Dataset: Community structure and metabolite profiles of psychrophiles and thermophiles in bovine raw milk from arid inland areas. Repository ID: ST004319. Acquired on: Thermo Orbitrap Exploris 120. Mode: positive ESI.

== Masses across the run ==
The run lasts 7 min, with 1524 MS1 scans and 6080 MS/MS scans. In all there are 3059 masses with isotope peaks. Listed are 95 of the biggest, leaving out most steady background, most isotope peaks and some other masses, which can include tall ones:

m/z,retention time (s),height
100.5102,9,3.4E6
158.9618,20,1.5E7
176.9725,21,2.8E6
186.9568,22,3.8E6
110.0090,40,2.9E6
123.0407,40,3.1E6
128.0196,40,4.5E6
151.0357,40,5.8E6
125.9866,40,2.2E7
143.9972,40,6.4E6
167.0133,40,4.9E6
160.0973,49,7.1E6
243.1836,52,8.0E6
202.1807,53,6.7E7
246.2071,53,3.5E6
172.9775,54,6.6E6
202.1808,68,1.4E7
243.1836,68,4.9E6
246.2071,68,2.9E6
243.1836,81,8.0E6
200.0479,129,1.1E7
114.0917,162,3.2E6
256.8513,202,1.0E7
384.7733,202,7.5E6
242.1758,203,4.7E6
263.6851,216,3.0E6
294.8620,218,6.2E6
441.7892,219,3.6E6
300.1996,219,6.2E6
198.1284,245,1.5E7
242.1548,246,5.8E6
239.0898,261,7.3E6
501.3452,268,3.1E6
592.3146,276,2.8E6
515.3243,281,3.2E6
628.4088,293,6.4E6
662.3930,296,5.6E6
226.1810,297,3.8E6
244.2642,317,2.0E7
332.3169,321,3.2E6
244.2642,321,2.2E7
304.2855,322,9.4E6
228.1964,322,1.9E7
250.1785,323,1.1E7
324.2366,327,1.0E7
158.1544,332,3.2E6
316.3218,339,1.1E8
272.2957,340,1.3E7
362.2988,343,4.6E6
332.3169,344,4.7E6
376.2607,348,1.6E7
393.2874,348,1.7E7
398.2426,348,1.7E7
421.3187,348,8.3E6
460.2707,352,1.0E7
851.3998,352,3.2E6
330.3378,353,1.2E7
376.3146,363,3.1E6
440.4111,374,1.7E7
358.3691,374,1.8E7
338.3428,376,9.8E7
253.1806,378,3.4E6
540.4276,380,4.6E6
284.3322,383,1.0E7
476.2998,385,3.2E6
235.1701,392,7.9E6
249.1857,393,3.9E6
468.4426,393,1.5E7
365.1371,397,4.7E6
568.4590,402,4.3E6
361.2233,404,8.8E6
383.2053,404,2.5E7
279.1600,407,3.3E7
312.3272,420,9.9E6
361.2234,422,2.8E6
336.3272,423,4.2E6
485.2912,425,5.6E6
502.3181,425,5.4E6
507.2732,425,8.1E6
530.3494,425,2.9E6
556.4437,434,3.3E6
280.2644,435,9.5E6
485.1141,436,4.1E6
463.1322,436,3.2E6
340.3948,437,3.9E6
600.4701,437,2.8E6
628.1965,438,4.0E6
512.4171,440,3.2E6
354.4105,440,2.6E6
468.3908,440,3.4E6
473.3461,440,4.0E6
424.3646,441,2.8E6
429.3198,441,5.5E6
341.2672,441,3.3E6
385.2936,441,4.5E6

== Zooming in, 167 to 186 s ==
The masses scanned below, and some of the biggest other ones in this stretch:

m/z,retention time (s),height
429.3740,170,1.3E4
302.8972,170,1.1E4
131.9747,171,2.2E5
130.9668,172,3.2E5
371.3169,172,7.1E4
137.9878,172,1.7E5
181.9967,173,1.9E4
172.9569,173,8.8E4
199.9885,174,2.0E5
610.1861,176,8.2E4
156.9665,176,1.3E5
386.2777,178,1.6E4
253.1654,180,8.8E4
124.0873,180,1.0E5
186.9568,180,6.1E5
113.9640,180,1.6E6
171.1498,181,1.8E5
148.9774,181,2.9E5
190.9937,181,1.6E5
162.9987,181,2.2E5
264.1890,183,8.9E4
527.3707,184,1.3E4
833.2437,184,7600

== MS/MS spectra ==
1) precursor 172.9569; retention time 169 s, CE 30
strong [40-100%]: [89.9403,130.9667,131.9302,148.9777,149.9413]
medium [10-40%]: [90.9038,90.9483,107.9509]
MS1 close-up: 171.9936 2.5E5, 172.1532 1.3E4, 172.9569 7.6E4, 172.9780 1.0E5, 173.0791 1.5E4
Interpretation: Likely inorganic or metal-containing ion. Estimated probability 0.80. The spectrum may be mixed.

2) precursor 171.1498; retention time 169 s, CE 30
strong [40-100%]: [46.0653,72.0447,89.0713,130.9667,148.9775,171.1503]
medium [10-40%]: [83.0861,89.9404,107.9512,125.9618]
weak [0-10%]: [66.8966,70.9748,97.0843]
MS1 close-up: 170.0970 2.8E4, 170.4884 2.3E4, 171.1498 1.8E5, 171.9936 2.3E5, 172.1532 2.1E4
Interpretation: Tentative composition C9H19N2O+. Much of the strong signal is not assigned to this ion.

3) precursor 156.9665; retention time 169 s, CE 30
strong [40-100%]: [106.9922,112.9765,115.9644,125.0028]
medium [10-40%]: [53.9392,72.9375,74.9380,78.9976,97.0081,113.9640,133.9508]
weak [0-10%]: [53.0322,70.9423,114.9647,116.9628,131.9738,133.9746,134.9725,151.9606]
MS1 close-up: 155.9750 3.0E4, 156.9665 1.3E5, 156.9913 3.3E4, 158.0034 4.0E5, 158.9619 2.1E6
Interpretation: Likely inorganic or metal-containing ion. Estimated probability 0.80.

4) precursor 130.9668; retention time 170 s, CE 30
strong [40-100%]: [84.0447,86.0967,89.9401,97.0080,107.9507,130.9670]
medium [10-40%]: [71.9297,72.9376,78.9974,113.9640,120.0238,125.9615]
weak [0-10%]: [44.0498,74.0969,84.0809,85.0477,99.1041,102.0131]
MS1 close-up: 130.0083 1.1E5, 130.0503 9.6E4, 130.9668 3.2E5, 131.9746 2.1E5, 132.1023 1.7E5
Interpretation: No confident formula. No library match.

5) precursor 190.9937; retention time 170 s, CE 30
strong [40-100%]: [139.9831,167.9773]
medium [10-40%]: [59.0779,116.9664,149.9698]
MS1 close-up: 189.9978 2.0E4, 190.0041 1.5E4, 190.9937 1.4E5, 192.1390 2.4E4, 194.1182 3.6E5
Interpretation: Likely inorganic or metal-containing ion. Estimated probability 0.80.

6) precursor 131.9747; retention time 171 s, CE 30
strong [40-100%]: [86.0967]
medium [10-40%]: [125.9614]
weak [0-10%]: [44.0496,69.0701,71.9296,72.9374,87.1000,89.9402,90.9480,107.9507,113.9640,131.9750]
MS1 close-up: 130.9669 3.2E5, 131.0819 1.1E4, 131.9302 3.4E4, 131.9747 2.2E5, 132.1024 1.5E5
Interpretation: Reads as iron adduct ion (FeC2H6NO2+). This scan alone may not settle the call. Estimated probability 0.95. The spectrum may be mixed.

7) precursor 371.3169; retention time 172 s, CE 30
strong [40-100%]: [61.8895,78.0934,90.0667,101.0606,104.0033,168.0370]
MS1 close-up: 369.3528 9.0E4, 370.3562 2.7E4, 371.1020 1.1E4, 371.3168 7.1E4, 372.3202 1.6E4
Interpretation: Tentative composition C22H43O4+. Much of the strong signal is not assigned to this ion.

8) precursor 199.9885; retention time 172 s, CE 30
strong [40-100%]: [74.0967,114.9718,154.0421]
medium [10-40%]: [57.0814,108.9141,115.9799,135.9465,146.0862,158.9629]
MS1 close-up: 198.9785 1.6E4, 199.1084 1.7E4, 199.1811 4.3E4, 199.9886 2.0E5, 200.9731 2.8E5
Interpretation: Likely metal adduct ion. Estimated probability 0.54.

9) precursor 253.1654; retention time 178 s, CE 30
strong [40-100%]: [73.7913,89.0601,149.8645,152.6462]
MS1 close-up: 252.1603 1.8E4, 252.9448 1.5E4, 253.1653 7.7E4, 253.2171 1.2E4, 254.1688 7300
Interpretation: Tentative composition C11H25O6+. This scan alone may not settle the call. Much of the strong signal is not assigned to this ion.

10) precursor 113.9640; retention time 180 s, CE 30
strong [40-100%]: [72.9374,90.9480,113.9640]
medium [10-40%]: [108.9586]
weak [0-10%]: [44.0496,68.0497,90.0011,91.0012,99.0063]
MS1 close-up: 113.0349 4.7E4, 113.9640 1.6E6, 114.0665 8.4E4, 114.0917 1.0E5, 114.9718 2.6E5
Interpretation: Reads as iron adduct ion (FeC2H4NO+). Estimated probability 0.97.

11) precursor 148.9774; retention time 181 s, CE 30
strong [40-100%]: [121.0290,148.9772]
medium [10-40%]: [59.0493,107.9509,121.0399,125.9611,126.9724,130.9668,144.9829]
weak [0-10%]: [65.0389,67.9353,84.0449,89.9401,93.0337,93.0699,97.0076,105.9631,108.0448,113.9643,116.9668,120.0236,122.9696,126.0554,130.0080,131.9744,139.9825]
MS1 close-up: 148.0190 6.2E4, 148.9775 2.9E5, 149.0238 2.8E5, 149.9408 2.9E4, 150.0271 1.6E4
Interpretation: Reads as iron adduct ion (FeC3H6N2Na+). This scan alone may not settle the call. Estimated probability 0.94. The spectrum may be mixed.

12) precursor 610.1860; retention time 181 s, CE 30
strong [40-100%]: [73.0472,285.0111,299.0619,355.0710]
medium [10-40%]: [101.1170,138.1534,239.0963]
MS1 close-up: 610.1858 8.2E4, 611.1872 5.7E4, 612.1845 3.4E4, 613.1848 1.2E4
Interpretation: Likely siloxane background ion. Estimated probability 0.95.

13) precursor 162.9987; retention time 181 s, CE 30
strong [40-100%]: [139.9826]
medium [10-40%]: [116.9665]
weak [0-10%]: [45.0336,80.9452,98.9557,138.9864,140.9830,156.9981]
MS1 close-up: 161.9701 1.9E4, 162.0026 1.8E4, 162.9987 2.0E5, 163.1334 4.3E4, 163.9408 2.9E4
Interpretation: Likely inorganic or metal-containing ion. Estimated probability 0.80.

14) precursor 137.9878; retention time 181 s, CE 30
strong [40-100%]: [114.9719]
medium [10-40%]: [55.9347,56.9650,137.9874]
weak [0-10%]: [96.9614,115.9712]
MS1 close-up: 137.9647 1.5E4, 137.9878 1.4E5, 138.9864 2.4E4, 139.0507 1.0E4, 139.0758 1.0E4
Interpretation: Likely inorganic or metal-containing ion. Estimated probability 0.80.

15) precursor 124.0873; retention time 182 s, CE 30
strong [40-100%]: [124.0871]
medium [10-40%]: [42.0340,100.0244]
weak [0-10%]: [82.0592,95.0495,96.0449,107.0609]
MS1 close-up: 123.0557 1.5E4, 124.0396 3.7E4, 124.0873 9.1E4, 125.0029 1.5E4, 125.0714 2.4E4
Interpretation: Ion formula C6H10N3+; adduct and structure open. This scan alone may not settle the call. Estimated probability 0.94.
Peak assignments: m/z 124.0871 C6H10N3+ (precursor); m/z 107.0609 C6H7N2+ (NH3 lost); m/z 42.0340 C2H4N+ (C4H6N2 lost)

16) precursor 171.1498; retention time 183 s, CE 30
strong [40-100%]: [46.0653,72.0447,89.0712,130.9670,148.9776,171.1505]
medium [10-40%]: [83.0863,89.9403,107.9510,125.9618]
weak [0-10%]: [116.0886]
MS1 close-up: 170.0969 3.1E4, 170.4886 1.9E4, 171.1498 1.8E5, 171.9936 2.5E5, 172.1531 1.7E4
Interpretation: Tentative composition C9H19N2O+.

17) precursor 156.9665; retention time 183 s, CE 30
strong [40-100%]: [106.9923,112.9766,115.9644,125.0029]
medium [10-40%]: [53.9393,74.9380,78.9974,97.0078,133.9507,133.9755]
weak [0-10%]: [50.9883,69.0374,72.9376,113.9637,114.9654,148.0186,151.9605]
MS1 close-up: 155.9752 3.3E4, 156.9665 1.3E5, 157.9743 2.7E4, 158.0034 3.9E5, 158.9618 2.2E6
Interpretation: Likely inorganic or metal-containing ion. Estimated probability 0.80.

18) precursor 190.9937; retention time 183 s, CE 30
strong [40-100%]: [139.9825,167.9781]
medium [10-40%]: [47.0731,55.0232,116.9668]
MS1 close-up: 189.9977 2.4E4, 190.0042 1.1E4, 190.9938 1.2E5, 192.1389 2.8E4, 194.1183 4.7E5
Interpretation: Likely inorganic or metal-containing ion. Estimated probability 0.65.

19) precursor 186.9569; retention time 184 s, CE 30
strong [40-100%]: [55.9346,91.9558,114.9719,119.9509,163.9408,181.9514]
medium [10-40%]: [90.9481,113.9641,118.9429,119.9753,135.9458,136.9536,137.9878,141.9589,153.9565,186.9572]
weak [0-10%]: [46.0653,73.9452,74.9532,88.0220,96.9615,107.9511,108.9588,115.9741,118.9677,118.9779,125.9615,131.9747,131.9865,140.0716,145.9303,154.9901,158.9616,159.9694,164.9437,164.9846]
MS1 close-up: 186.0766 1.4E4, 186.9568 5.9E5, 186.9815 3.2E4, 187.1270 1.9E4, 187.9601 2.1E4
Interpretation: Likely inorganic or metal-containing ion. Estimated probability 0.80.

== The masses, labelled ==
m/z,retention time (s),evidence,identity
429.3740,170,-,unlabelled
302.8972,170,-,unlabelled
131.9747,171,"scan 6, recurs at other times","probably an iron adduct ion (perhaps background, or a peak's tail)"
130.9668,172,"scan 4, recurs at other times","unlabelled (perhaps background, or a peak's tail)"
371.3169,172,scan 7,tentatively C22H43O4+ (the spectrum may be mixed)
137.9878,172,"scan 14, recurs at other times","probably an inorganic or metal-containing ion (perhaps background, or a peak's tail)"
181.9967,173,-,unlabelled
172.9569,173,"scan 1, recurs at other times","probably an inorganic or metal-containing ion (perhaps background, or a peak's tail)"
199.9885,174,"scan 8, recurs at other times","probably a metal adduct ion (perhaps background, or a peak's tail)"
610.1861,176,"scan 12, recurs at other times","probably a siloxane background ion (perhaps background, or a peak's tail)"
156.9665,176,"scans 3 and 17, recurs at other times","probably an inorganic or metal-containing ion (perhaps background, or a peak's tail)"
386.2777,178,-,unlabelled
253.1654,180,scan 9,tentatively C11H25O6+ (the spectrum may be mixed)
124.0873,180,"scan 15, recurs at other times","probably C6H10N3+ (perhaps background, or a peak's tail)"
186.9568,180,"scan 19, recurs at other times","probably an inorganic or metal-containing ion (perhaps background, or a peak's tail)"
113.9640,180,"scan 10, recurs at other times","probably an iron adduct ion (perhaps background, or a peak's tail)"
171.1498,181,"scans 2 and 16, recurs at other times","tentatively C9H19N2O+ (the spectrum may be mixed) (perhaps background, or a peak's tail)"
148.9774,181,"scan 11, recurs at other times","probably an iron adduct ion (perhaps background, or a peak's tail)"
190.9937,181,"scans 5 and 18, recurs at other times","probably an inorganic or metal-containing ion (perhaps background, or a peak's tail)"
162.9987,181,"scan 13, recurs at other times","probably an inorganic or metal-containing ion (perhaps background, or a peak's tail)"
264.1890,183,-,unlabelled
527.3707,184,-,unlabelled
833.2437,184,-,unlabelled